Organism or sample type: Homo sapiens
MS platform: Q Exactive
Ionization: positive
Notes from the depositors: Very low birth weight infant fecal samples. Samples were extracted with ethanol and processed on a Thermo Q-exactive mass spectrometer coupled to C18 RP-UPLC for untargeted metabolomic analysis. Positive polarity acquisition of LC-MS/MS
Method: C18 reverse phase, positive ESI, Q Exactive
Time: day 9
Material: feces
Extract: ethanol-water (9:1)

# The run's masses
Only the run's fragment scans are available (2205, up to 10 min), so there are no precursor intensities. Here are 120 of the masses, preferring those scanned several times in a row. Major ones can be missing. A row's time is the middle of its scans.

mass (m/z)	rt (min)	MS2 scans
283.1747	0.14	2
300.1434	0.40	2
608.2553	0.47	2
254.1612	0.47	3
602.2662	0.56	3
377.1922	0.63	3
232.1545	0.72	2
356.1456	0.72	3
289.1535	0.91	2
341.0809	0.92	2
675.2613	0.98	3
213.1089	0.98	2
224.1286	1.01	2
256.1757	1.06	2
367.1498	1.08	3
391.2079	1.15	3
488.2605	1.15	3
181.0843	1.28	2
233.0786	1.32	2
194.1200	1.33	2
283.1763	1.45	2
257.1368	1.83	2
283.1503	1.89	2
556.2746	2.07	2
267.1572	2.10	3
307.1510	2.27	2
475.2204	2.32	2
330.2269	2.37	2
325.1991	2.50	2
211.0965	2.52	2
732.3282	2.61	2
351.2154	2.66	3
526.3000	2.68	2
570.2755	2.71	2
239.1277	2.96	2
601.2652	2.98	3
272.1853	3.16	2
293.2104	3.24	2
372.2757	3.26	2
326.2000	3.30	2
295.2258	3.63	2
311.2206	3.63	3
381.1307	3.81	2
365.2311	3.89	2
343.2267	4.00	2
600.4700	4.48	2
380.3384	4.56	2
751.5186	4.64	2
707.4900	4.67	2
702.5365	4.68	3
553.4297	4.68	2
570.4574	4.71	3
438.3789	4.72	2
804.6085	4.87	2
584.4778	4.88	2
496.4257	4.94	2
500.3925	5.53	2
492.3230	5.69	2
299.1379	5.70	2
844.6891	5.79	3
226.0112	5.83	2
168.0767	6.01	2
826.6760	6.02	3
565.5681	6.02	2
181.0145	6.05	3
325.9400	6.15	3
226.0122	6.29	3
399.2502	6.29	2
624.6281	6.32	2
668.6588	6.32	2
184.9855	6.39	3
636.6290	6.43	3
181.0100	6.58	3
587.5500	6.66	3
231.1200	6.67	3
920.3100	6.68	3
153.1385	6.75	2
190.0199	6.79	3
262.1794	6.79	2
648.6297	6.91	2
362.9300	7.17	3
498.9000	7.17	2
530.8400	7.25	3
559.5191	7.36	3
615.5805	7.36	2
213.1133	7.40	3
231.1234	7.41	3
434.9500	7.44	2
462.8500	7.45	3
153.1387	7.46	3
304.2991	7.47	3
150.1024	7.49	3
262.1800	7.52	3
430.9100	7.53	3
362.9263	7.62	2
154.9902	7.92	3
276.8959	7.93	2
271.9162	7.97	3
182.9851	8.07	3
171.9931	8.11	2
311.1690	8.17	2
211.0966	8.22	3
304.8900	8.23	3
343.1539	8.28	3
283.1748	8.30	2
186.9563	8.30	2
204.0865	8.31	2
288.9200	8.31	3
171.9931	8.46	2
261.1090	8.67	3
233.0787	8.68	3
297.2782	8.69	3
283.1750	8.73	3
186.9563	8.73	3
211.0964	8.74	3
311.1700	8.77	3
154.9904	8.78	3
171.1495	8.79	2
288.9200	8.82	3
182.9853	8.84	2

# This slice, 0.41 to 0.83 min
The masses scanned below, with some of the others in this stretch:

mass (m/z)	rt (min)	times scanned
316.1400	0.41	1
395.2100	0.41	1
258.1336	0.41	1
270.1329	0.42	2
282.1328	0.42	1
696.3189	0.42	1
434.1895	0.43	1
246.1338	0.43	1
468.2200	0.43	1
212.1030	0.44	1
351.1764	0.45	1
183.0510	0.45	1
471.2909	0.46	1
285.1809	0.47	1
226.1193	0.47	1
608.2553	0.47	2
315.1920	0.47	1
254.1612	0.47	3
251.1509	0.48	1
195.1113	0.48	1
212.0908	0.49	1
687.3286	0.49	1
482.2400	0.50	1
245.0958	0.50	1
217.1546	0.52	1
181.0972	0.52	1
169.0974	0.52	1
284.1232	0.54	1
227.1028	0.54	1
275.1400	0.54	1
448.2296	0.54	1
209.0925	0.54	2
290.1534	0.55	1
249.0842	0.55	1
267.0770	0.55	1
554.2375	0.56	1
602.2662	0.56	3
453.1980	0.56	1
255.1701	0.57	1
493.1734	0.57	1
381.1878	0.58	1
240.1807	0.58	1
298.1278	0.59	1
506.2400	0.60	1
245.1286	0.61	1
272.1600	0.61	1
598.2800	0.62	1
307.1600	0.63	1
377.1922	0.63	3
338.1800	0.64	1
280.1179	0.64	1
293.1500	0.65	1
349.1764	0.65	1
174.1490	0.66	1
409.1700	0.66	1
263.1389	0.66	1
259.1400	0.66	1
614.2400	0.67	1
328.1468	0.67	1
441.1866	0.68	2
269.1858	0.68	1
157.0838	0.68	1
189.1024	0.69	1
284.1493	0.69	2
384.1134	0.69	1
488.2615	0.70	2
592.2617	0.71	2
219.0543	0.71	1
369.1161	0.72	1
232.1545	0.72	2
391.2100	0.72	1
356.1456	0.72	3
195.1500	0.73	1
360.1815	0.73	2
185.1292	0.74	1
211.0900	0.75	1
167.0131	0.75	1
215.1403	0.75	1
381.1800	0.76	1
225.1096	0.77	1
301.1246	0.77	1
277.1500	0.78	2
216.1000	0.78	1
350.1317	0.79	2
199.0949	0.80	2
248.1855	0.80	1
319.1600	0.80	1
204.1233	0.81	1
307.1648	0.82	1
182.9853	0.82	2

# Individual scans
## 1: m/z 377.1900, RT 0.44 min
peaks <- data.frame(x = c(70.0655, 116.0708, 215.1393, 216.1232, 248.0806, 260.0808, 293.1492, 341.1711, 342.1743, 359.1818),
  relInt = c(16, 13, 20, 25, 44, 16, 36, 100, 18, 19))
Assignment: Ion C16H29N2O8+, likely [M+H]+ of C16H28N2O8; structure open. Estimated probability 0.91.
Peak formulas, by exact mass:
  70.0655 = C4H8N+
  116.0708 = C5H10NO2+
  215.1393 = C10H19N2O3+
  216.1232 = C10H18NO4+
  293.1492 = C15H21N2O4+
  341.1711 = C16H25N2O6+ (2 H2O lost)
  359.1818 = C16H27N2O7+ (H2O lost)

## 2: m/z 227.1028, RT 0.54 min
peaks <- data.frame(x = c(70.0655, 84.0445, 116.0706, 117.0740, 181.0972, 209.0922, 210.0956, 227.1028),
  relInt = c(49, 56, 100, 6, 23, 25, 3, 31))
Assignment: PyroGlu-Pro, C10H14N2O4, [M+H]+, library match (level 2). SMILES O=C1CCC(C(=O)N2CCCC2C(=O)O)N1.
Peak formulas, by exact mass:
  70.0655 = C4H8N+ pyrrolinium (proline/pyrrolidine immonium)
  84.0445 = C4H6NO+ (piece *C1CCC(=O)N1)
  116.0706 = C5H10NO2+
  181.0972 = C9H13N2O2+ (CH2O2 lost)
  209.0922 = C10H13N2O3+ (H2O lost)
  227.1028 = precursor

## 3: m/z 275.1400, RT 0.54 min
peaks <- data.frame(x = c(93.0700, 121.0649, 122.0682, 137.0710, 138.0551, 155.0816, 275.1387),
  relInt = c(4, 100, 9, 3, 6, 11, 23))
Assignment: Tentative formulas, best first: C15H19N2O3+, score 0.38. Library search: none.

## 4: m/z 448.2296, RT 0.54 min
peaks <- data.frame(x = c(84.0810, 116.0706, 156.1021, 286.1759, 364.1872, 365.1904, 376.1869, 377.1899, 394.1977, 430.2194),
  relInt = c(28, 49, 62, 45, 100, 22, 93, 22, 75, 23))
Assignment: Mass differences fit H2O to 430.2194, 3 H2O to 394.1977, C6H10O5 to 286.1759. By mass alone: 116.0706 C5H10NO2+, 84.0810 C5H10N+. Commonly read as 84.0810 (lysine or pipecolate immonium), though other structures fit. Tentative formulas, best first: C19H34N3O9+, score 0.44. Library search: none.

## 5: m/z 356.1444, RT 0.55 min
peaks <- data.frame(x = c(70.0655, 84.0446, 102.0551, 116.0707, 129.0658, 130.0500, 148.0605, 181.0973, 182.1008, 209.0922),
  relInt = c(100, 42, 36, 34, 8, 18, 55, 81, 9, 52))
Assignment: Ion C15H22N3O7+, likely [M+H]+ of C15H21N3O7; structure open. Estimated probability 0.91. Class: Polypeptides.
Structure candidates, most likely first:
  O=C(O)CCC(NC(=O)C1CCCN1C(=O)C1CCC(=O)N1)C(=O)O as [M+H]+ (in silico) 0.18
  Glu-Pro-Glu, NC(CCC(=O)O)C(=O)N1CCCC1C(=O)NC(CCC(=O)O)C(=O)O as [M+H-H2O]+ 0.04
  something else 0.78
Peak formulas, by exact mass:
  70.0655 = C4H8N+
  84.0446 = C4H6NO+
  102.0551 = C4H8NO2+
  116.0707 = C5H10NO2+
  129.0658 = C5H9N2O2+
  130.0500 = C5H8NO3+
  148.0605 = C5H10NO4+
  181.0973 = C9H13N2O2+
  209.0922 = C10H13N2O3+

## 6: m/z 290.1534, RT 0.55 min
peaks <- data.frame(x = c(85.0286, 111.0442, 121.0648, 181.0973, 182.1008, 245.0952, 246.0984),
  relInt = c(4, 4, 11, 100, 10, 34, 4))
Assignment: Mass differences fit C2H7N to 245.0952. Tentative formulas, best first: C12H24N3O3S+, score 0.26. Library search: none.

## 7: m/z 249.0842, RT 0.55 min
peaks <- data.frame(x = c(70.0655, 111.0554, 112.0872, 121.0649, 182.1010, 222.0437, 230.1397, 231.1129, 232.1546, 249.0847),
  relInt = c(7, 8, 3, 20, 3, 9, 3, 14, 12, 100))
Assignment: Comes out with scan 2, and the two masses fit one molecule, C10H14N2O4, as [M+H]+ there and [M+Na]+ here. The ion is then C10H14N2NaO4+.

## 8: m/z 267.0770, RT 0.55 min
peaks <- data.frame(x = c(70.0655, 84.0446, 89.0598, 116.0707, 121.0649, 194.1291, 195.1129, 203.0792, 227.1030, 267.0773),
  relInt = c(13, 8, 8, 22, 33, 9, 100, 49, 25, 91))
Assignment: Ion C10H16N2NaO3S+, likely [M+Na]+ of C10H16N2O3S; structure open. Estimated probability 0.96.
Structure candidates for C10H16N2O3S [M+Na]+, most likely first:
  Cyclo(L-Pro-OMet), C[S+]([O-])CCC1NC(=O)C2CCCN2C1=O 0.35
  something else 0.65
Peak formulas, by exact mass:
  70.0655 = C4H8N+
  84.0446 = C4H6NO+
  89.0598 = C4H9O2+
  116.0707 = C5H10NO2+
  121.0649 = C8H9O+
  195.1129 = C10H15N2O2+ (HNaOS lost)
  203.0792 = C9H12N2NaO2+ (CH4OS lost)
  267.0773 = precursor

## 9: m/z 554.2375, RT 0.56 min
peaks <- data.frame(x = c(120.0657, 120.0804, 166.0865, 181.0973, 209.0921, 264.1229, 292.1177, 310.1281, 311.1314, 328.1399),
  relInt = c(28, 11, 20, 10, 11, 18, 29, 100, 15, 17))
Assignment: By mass alone: 120.0804 C8H10N+, 120.0657 C4H10NO3+. No confident formula. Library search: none.

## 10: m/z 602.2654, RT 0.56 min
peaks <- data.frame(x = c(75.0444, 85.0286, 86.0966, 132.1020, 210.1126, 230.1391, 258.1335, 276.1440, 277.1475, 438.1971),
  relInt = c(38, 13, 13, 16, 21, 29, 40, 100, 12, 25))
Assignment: Ion C24H44NO16+, likely [M+H]+ of C24H43NO16; structure open. Estimated probability 0.81.
Peak formulas, by exact mass:
  75.0444 = C3H7O2+
  85.0286 = C4H5O2+
  86.0966 = C5H12N+
  132.1020 = C6H14NO2+
  210.1126 = C11H16NO3+
  230.1391 = C11H20NO4+
  258.1335 = C12H20NO5+
  276.1440 = C12H22NO6+
  438.1971 = C18H32NO11+

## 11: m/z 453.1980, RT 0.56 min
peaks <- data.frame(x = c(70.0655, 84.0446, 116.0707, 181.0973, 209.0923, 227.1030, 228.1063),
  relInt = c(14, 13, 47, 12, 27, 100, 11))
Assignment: Appears at about the same time as scan 2, and the two masses fit one molecule, C10H14N2O4, as [M+H]+ there and [2M+H]+ here. So this ion is probably C20H29N4O8+.
Peak formulas, by exact mass:
  70.0655 = C4H8N+
  84.0446 = C4H6NO+
  116.0707 = C5H10NO2+
  181.0973 = C9H13N2O2+
  209.0923 = C10H13N2O3+
  227.1030 = C10H15N2O4+

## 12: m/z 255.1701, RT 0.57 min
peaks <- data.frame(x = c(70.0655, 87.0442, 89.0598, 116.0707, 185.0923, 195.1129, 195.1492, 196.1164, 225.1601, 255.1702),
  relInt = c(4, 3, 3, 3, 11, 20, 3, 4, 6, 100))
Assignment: Ion formula probably C13H23N2O3+. Estimated probability 0.53.
Peak formulas, by exact mass:
  70.0655 = C4H8N+
  87.0442 = C4H7O2+
  116.0707 = C5H10NO2+
  185.0923 = C8H13N2O3+ (C5H10 lost)
  195.1129 = C10H15N2O2+ (C3H8O lost)
  195.1492 = C11H19N2O+ (C2H4O2 lost)
  225.1601 = C12H21N2O2+ (CH2O lost)
  255.1702 = precursor

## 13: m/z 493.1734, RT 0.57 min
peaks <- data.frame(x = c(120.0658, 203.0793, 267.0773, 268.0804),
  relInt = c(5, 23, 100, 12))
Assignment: Tentative formulas, best first: C23H30N2O8P+, score 0.08. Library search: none.

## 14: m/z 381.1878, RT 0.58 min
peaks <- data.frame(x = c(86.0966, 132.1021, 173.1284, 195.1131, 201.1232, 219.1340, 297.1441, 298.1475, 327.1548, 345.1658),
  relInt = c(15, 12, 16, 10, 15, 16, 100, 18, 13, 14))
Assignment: Ion C15H29N2O9+, likely [M+H]+ of C15H28N2O9; structure open. Estimated probability 0.90.
Peak formulas, by exact mass:
  86.0966 = C5H12N+
  132.1021 = C6H14NO2+
  173.1284 = C8H17N2O2+
  195.1131 = C10H15N2O2+
  201.1232 = C9H17N2O3+
  219.1340 = C9H19N2O4+
  297.1441 = C14H21N2O5+
  327.1548 = C15H23N2O6+ (3 H2O lost)
  345.1658 = C15H25N2O7+ (2 H2O lost)

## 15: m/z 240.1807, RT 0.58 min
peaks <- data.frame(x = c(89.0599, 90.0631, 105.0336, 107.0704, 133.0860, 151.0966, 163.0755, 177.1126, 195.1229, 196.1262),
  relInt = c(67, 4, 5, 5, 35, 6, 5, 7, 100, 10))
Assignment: [M+NH4]+ of C10H22O5, probably 3,6,9,12-Tetraoxatetradecan-1-ol, CCOCCOCCOCCOCCO. Estimated probability 0.73.
Structure candidates for C10H22O5 [M+NH4]+, most likely first:
  3,6,9,12-Tetraoxatetradecan-1-ol, CCOCCOCCOCCOCCO 0.73
  something else 0.27
Peak formulas, by exact mass:
  89.0599 = C4H9O2+
  107.0704 = C4H11O3+ (piece *OCCOCCO)
  151.0966 = C6H15O4+ (piece *OCCOCCOCCO)
  177.1126 = C8H17O4+
  195.1229 = C8H19O5+ (C2H7N lost)

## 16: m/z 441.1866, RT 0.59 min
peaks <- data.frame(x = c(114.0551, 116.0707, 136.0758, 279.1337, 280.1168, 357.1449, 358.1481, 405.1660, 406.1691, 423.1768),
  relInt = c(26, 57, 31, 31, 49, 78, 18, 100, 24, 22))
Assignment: Ion C20H29N2O9+, likely [M+H]+ of C20H28N2O9; structure open. Estimated probability 0.80.
Structure candidates for C20H28N2O9 [M+H]+, most likely first:
  O=C(CNC(Cc1ccc(O)cc1)C(=O)N1CCCC1C(=O)O)C(O)C(O)C(O)CO (in silico) 0.09
  O=C(O)C1CCCN1C(=O)C(Cc1ccc(O)cc1)NCC1(O)OC(CO)C(O)C1O (in silico) 0.05
  something else 0.86
Peak formulas, by exact mass:
  114.0551 = C5H8NO2+
  116.0707 = C5H10NO2+
  136.0758 = C8H10NO+
  279.1337 = C14H19N2O4+
  280.1168 = C14H18NO5+
  357.1449 = C19H21N2O5+
  405.1660 = C20H25N2O7+ (2 H2O lost)
  423.1768 = C20H27N2O8+ (H2O lost)

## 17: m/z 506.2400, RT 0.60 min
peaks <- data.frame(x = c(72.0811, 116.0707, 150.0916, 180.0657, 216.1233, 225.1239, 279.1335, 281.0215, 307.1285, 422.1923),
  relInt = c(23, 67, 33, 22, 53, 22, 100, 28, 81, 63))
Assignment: By mass alone: 116.0707 C5H10NO2+, 72.0811 C4H10N+. No confident formula. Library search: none.

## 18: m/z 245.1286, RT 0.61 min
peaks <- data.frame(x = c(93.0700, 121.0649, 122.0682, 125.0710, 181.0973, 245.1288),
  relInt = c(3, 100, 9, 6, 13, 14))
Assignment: Tentatively cyclo(L-Phe-D-Pro), O=C1NC(Cc2ccccc2)C(=O)N2CCCC12 or a related isomer (C14H16N2O2, [M+H]+). The call may need more than this one scan. Estimated probability 0.54.
Peak formulas, by exact mass:
  121.0649 = C8H9O+
  125.0710 = C6H9N2O+
  181.0973 = C9H13N2O2+ (C5H4 lost)
  245.1288 = precursor

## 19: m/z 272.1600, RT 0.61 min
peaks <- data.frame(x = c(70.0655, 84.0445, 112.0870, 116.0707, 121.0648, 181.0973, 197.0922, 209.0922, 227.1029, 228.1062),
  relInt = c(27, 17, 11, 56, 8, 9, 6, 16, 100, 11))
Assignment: Mass differences fit C2H7N to 227.1029. By mass alone: 116.0707 C5H10NO2+, 84.0445 C4H6NO+, 70.0655 C4H8N+. Commonly read as 84.0445 (glutamate or glutamine fragment), 70.0655 (proline immonium), though other structures fit. Tentative formulas, best first: C12H22N3O4+, score 0.45. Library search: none.

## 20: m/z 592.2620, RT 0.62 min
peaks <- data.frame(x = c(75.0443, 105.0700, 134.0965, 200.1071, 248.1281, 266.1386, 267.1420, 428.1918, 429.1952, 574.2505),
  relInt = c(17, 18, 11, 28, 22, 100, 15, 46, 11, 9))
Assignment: Ion C26H42NO14+, likely [M+H]+ of C26H41NO14; structure open. Estimated probability 0.99.
Peak formulas, by exact mass:
  75.0443 = C3H7O2+
  105.0700 = C8H9+
  134.0965 = C9H12N+
  200.1071 = C13H14NO+
  248.1281 = C14H18NO3+
  266.1386 = C14H20NO4+
  428.1918 = C20H30NO9+
  574.2505 = C26H40NO13+ (H2O lost)

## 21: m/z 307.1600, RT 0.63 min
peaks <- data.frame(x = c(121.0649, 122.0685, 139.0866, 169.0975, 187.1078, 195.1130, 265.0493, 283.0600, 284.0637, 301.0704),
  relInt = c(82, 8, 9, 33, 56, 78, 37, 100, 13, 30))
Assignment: No confident formula. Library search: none.

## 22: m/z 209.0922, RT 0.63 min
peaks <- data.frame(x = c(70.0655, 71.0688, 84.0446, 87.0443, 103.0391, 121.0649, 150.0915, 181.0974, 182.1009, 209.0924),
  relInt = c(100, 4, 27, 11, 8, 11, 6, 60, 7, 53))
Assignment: Appears at about the same time as scan 2, and together they fit one molecule, C10H14N2O4, as [M+H]+ there and [M+H-H2O]+ here. That would make the ion C10H13N2O3+.
Structure candidates, most likely first:
  1,7-diazatricyclo[7.3.0.03,7]dodecane-2,6,8-trione, O=C1C2CCC(=O)N2C(=O)C2CCCN12 as [M+H]+ 0.24
  Cyclo(Pro-Glu), O=C(O)CCC1NC(=O)C2CCCN2C1=O as [M+H-H2O]+ 0.06
  PyroGlu-Pro, O=C1CCC(C(=O)N2CCCC2C(=O)O)N1 as [M+H-H2O]+ 0.03
  something else 0.67
Peak formulas, by exact mass:
  70.0655 = C4H8N+
  84.0446 = C4H6NO+
  87.0443 = C4H7O2+
  103.0391 = C4H7O3+
  121.0649 = C8H9O+ (C2H4N2O2 lost)
  150.0915 = C9H12NO+ (CHNO2 lost)
  181.0974 = C9H13N2O2+ (CO lost)
  209.0924 = precursor

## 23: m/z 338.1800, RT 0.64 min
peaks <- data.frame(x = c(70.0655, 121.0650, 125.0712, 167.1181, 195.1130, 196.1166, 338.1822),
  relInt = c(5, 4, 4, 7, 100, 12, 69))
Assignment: Ion formula probably C15H24N5O4+. Estimated probability 0.78.
Peak formulas, by exact mass:
  70.0655 = C4H8N+
  121.0650 = C8H9O+
  167.1181 = C9H15N2O+
  195.1130 = C10H15N2O2+
  338.1822 = precursor

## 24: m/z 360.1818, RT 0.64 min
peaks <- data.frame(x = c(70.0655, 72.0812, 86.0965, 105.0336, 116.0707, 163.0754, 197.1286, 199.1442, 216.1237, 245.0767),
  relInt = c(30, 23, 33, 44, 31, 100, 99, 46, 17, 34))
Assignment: Ion formula C20H26NO5+; adduct and structure open. This scan alone may not settle the call. Estimated probability 0.94.
Structure candidates for C20H22O5 [M+NH4]+, most likely first:
  Di(propylene glycol) dibenzoate, CC(COCC(C)OC(=O)c1ccccc1)OC(=O)c1ccccc1 0.16
  something else 0.84
Peak formulas, by exact mass:
  70.0655 = C4H8N+
  72.0812 = C4H10N+
  86.0965 = C5H12N+
  105.0336 = C7H5O+
  116.0707 = C5H10NO2+
  163.0754 = C10H11O2+
  216.1237 = C10H18NO4+

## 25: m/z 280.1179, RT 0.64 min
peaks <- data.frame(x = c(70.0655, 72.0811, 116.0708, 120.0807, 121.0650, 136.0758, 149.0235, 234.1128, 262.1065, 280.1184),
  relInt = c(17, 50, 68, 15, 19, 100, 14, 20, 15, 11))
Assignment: Ion formula C14H18NO5+; adduct and structure open. Estimated probability 1.00. Class: Carboxylic acids and derivatives.
Peak formulas, by exact mass:
  70.0655 = C4H8N+
  72.0811 = C4H10N+
  116.0708 = C5H10NO2+
  120.0807 = C8H10N+
  121.0650 = C8H9O+
  136.0758 = C8H10NO+
  149.0235 = C8H5O3+
  234.1128 = C13H16NO3+ (CH2O2 lost)
  262.1065 = C14H16NO4+ (H2O lost)
  280.1184 = precursor

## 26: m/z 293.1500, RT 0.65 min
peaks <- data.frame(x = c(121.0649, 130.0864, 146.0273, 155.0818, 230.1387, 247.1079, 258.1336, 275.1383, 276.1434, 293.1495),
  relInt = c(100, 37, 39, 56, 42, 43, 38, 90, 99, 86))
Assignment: Ion formula probably C15H21N2O4+. Estimated probability 0.59.
Peak formulas, by exact mass:
  121.0649 = C8H9O+
  130.0864 = C6H12NO2+
  155.0818 = C7H11N2O2+
  247.1079 = C13H15N2O3+ (C2H6O lost)
  275.1383 = C15H19N2O3+ (H2O lost)
  293.1495 = precursor

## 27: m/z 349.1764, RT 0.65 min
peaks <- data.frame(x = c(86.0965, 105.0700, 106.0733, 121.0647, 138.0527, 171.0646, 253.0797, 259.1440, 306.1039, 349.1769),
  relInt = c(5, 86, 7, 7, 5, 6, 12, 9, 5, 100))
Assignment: Ion formula probably C18H25N2O5+. The call may need more than this one scan. Estimated probability 0.54.
Peak formulas, by exact mass:
  86.0965 = C5H12N+
  105.0700 = C8H9+
  121.0647 = C8H9O+
  171.0646 = C8H11O4+
  259.1440 = C15H19N2O2+ (C3H6O3 lost)
  349.1769 = precursor

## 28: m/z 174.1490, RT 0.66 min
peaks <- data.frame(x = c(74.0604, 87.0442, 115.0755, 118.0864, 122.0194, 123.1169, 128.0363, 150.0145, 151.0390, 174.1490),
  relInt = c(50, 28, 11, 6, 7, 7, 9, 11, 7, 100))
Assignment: [M+H]+ of C9H19NO2; best candidate, uncertain: CC1(C)CC(O)CC(C)(C)N1O. Estimated probability 0.52.
Structure candidates for C9H19NO2 [M+H]+, most likely first:
  CC1(C)CC(O)CC(C)(C)N1O 0.52
  3,3,7,7-tetramethyloxazepan-5-ol, CC1(C)CC(O)CC(C)(C)ON1 0.03
  something else 0.45
Peak formulas, by exact mass:
  74.0604 = C3H8NO+
  87.0442 = C4H7O2+ (C5H13N lost)
  115.0755 = C6H11O2+ (C3H9N lost)
  118.0864 = C5H12NO2+ (C4H8 lost)
  174.1490 = precursor

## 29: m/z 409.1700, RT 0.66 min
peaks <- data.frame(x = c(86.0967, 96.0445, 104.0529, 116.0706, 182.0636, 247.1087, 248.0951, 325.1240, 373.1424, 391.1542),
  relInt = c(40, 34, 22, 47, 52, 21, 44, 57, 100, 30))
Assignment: By mass alone: 116.0706 C5H10NO2+, 86.0967 C5H12N+. Commonly read as 86.0967 (leucine or isoleucine immonium), though other structures fit. No confident formula. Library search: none.

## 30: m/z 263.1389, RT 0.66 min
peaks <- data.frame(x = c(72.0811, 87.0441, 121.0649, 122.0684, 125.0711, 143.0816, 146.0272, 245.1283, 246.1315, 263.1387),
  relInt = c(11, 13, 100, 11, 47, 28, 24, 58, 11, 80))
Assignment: Ion C14H19N2O3+, likely [M+H]+ of C14H18N2O3; structure open. Estimated probability 0.83.
Peak formulas, by exact mass:
  72.0811 = C4H10N+
  87.0441 = C4H7O2+
  121.0649 = C8H9O+
  125.0711 = C6H9N2O+
  143.0816 = C6H11N2O2+
  245.1283 = C14H17N2O2+ (H2O lost)
  263.1387 = precursor

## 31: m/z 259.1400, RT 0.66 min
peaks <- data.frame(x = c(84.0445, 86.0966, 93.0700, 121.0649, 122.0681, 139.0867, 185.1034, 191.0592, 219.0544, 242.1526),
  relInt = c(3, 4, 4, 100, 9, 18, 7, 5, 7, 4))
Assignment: Tentative formulas, best first: C10H19N4O4+, score 0.15. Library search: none.

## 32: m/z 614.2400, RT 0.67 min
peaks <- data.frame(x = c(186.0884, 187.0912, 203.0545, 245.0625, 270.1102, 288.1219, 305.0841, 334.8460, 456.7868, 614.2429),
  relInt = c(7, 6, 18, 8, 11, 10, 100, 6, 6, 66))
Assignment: Elutes with scan 20, and the two masses fit one molecule, C26H41NO14, as [M+H]+ there and [M+Na]+ here. The ion is then C26H41NNaO14+.
Peak formulas, by exact mass:
  186.0884 = C10H13NNaO+
  203.0545 = C8H11O6+
  245.0625 = C8H14NaO7+
  270.1102 = C14H17NNaO3+
  305.0841 = C10H18NaO9+
  614.2429 = precursor

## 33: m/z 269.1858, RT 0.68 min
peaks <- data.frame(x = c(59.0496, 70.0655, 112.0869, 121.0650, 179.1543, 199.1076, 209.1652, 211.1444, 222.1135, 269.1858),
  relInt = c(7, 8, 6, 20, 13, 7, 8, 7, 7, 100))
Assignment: Ion formula probably C14H25N2O3+. Estimated probability 0.57.
Peak formulas, by exact mass:
  59.0496 = C3H7O+
  70.0655 = C4H8N+
  121.0650 = C8H9O+
  179.1543 = C11H19N2+ (C3H6O3 lost)
  199.1076 = C9H15N2O3+ (C5H10 lost)
  209.1652 = C12H21N2O+ (C2H4O2 lost)
  211.1444 = C11H19N2O2+ (C3H6O lost)
  269.1858 = precursor

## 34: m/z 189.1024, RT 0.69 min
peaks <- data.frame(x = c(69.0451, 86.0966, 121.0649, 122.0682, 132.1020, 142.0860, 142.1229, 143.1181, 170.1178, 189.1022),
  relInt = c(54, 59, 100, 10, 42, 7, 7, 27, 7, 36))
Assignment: Ion C11H13N2O+, likely [M+H]+ of C11H12N2O; structure open. Estimated probability 0.87.
Structure candidates for C11H12N2O [M+H]+, most likely first:
  4-(2-imidazol-1-ylethyl)phenol, Oc1ccc(CCn2ccnc2)cc1 0.23
  CC(c1ccc(O)cc1)n1ccnc1 (in silico) 0.05
  1-[methoxy(phenyl)methyl]imidazole, COC(c1ccccc1)n1ccnc1 0.05
  something else 0.67
Peak formulas, by exact mass:
  69.0451 = C3H5N2+
  121.0649 = C8H9O+ (C3H4N2 lost)
  189.1022 = precursor

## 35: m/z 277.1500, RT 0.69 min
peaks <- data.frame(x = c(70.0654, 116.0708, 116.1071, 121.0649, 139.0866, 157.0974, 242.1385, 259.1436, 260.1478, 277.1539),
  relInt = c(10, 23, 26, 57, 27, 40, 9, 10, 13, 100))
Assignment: Tentative formulas, best first: C10H21N4O5+, score 0.77. If right, neutral C10H20N4O5, [M+H]+. Under C10H21N4O5+: assigned product ions: 157.0974 C7H13N2O2+, 139.0866 C7H11N2O+, 121.0649 C8H9O+, 116.1071 C6H14NO+, 116.0708 C5H10NO2+, 70.0654 C4H8N+. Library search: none.

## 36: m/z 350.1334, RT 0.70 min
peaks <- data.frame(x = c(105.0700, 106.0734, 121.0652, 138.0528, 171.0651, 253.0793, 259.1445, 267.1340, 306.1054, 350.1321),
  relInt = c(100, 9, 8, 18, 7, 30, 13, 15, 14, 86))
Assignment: Ion formula probably C14H21N3NaO6+. This scan alone may not settle the call. Estimated probability 0.51.
Peak formulas, by exact mass:
  105.0700 = C8H9+
  121.0652 = C8H9O+
  138.0528 = C5H9NNaO2+
  171.0651 = C8H11O4+
  253.0793 = C9H14N2NaO5+ (C5H7NO lost)
  267.1340 = C13H19N2O4+ (CH2NNaO2 lost)
  306.1054 = C12H17N3NaO5+ (C2H4O lost)
  350.1321 = precursor

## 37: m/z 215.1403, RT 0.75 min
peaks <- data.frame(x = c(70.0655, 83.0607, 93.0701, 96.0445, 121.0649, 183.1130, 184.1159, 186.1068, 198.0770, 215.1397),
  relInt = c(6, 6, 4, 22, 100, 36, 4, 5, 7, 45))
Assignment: Ion C10H19N2O3+, likely [M+H]+ of C10H18N2O3; structure open. This scan alone may not settle the call. Estimated probability 0.72.
Peak formulas, by exact mass:
  70.0655 = C4H8N+
  83.0607 = C4H7N2+
  93.0701 = C7H9+
  96.0445 = C5H6NO+
  121.0649 = C8H9O+
  183.1130 = C9H15N2O2+ (CH4O lost)
  215.1397 = precursor

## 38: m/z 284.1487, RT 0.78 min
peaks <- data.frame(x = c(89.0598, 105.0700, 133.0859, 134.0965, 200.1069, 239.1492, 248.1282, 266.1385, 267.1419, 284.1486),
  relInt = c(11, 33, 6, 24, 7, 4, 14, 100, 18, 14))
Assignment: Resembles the [M+H]+ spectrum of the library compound (OCC(O)C(O)C(O)C(CO)NCCc1ccccc1, m/z 286.1649); the precursor differs by -H2. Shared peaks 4, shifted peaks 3. Formula C14H21NO5, [M+H]+. Suggests two fewer hydrogens (one more ring or double bond). Treat the relationship as a lead only.
Peak formulas, by exact mass:
  105.0700 = C8H9+
  134.0965 = C9H12N+
  248.1282 = C14H18NO3+ (2 H2O lost)
  266.1385 = C14H20NO4+ (H2O lost)
  284.1486 = precursor

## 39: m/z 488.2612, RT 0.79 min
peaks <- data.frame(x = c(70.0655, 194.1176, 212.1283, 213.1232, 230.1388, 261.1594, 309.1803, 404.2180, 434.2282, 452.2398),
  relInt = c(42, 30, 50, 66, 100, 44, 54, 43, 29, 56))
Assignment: Ion C22H38N3O9+, likely [M+H]+ of C22H37N3O9; structure open. Estimated probability 0.83.
Structure candidates for C22H37N3O9 [M+H]+, most likely first:
  CC(C)CC(NCC(=O)C(O)C(O)C(O)CO)C(=O)N1CCCC1C(=O)N1CCCC1C(=O)O (in silico) 0.09
  CCC(C)C(NCC(=O)C(O)C(O)C(O)CO)C(=O)N1CCCC1C(=O)N1CCCC1C(=O)O (in silico) 0.05
  something else 0.86
Peak formulas, by exact mass:
  70.0655 = C4H8N+
  194.1176 = C11H16NO2+
  212.1283 = C11H18NO3+
  213.1232 = C10H17N2O3+
  230.1388 = C11H20NO4+
  261.1594 = C15H21N2O2+
  309.1803 = C16H25N2O4+
  404.2180 = C21H30N3O5+
  434.2282 = C22H32N3O6+ (3 H2O lost)
  452.2398 = C22H34N3O7+ (2 H2O lost)

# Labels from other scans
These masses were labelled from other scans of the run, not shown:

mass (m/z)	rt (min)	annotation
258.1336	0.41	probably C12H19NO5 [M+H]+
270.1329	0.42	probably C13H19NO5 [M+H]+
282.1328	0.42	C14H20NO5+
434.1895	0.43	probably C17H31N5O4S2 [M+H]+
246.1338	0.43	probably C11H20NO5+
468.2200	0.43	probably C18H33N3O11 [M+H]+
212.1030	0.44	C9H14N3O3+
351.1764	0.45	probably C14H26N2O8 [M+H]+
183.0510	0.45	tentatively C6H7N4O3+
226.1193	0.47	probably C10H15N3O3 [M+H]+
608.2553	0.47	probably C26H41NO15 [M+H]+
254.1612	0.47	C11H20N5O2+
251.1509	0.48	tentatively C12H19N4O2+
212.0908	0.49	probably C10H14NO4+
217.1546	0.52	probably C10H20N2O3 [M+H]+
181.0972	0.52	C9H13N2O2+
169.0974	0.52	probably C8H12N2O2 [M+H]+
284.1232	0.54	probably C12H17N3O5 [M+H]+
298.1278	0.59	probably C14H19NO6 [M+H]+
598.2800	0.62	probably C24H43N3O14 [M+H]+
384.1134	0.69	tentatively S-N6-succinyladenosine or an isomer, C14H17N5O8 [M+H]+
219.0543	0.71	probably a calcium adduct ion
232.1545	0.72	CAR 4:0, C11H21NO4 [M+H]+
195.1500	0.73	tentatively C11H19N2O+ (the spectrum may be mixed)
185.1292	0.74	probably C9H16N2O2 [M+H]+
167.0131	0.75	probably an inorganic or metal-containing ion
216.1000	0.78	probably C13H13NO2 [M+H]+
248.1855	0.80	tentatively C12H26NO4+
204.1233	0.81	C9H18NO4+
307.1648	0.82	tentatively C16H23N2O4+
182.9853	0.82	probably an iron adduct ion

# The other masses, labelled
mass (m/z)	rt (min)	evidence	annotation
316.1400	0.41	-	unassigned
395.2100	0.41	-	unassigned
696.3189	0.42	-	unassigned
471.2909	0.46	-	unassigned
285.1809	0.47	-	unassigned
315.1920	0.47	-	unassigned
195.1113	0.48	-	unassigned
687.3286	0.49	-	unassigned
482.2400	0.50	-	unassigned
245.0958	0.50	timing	probably [M+H]+ of the molecule that gives 267.0770 (C10H16N2O3S)
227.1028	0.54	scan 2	putatively PyroGlu-Pro, C10H14N2O4 [M+H]+
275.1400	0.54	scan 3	unassigned
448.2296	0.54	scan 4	unassigned
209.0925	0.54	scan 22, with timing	probably [M+H-H2O]+ of the molecule that gives 227.1028 (putatively PyroGlu-Pro)
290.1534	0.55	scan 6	unassigned
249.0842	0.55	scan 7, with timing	probably [M+Na]+ of the molecule that gives 227.1028 (putatively PyroGlu-Pro)
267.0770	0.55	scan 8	probably C10H16N2O3S [M+Na]+
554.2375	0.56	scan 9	unassigned
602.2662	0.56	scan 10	probably C24H43NO16 [M+H]+
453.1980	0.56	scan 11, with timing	probably [2M+H]+ of the molecule that gives 227.1028 (putatively PyroGlu-Pro)
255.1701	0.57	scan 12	tentatively C13H23N2O3+
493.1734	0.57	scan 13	unassigned
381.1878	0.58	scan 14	probably C15H28N2O9 [M+H]+
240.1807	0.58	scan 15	likely 3,6,9,12-Tetraoxatetradecan-1-ol, C10H22O5 [M+NH4]+, usually a lab contaminant
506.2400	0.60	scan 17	unassigned
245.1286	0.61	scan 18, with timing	tentatively cyclo(L-Phe-D-Pro) or an isomer, C14H16N2O2 [M+H]+, though it may just be [M+H-H2O]+ of the molecule that gives 263.1389 (C14H18N2O3)
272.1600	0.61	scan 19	unassigned
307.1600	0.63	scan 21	unassigned
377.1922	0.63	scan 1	probably C16H28N2O8 [M+H]+
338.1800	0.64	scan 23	tentatively C15H24N5O4+
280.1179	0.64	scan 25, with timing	probably [M+H-H2O]+ of the molecule that gives 298.1278 (C14H19NO6)
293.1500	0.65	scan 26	tentatively C15H21N2O4+
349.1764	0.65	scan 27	tentatively C18H25N2O5+
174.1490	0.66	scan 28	tentatively CC1(C)CC(O)CC(C)(C)N1O, C9H19NO2 [M+H]+
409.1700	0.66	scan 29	unassigned
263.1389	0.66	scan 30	probably C14H18N2O3 [M+H]+
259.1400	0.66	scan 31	unassigned
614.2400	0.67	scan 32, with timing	probably [M+Na]+ of the molecule that gives 592.2617 (C26H41NO14)
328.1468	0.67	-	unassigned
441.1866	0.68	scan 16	probably C20H28N2O9 [M+H]+
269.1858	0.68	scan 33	tentatively C14H25N2O3+
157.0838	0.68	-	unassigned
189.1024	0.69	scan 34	probably C11H12N2O [M+H]+
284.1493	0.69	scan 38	probably C14H21NO5 [M+H]+
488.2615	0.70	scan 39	probably C22H37N3O9 [M+H]+
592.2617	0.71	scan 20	probably C26H41NO14 [M+H]+
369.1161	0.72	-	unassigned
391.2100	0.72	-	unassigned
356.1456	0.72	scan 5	probably C15H21N3O7 [M+H]+
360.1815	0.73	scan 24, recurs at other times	probably C20H26NO5+ (perhaps background, or a peak's tail)
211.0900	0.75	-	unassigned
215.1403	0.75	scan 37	probably C10H18N2O3 [M+H]+
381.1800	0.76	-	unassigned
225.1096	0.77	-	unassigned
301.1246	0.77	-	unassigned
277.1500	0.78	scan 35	unassigned
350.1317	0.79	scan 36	tentatively C14H21N3NaO6+
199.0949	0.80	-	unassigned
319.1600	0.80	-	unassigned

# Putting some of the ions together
- At 0.54 min, 4 masses probably come from one molecule, putatively PyroGlu-Pro (C10H14N2O4): 227.1028 [M+H]+, 249.0842 [M+Na]+, 209.0925 [M+H-H2O]+ and 453.1980 [2M+H]+.
- At 0.55 min, 2 masses probably come from one molecule, C10H16N2O3S: 267.0770 [M+Na]+ and 245.0958 [M+H]+.
- At 0.59 min, 2 masses probably come from one molecule, C14H19NO6: 298.1278 [M+H]+ and 280.1179 [M+H-H2O]+.
- At 0.71 min, 2 masses probably come from one molecule, C26H41NO14: 592.2617 [M+H]+ and 614.2400 [M+Na]+.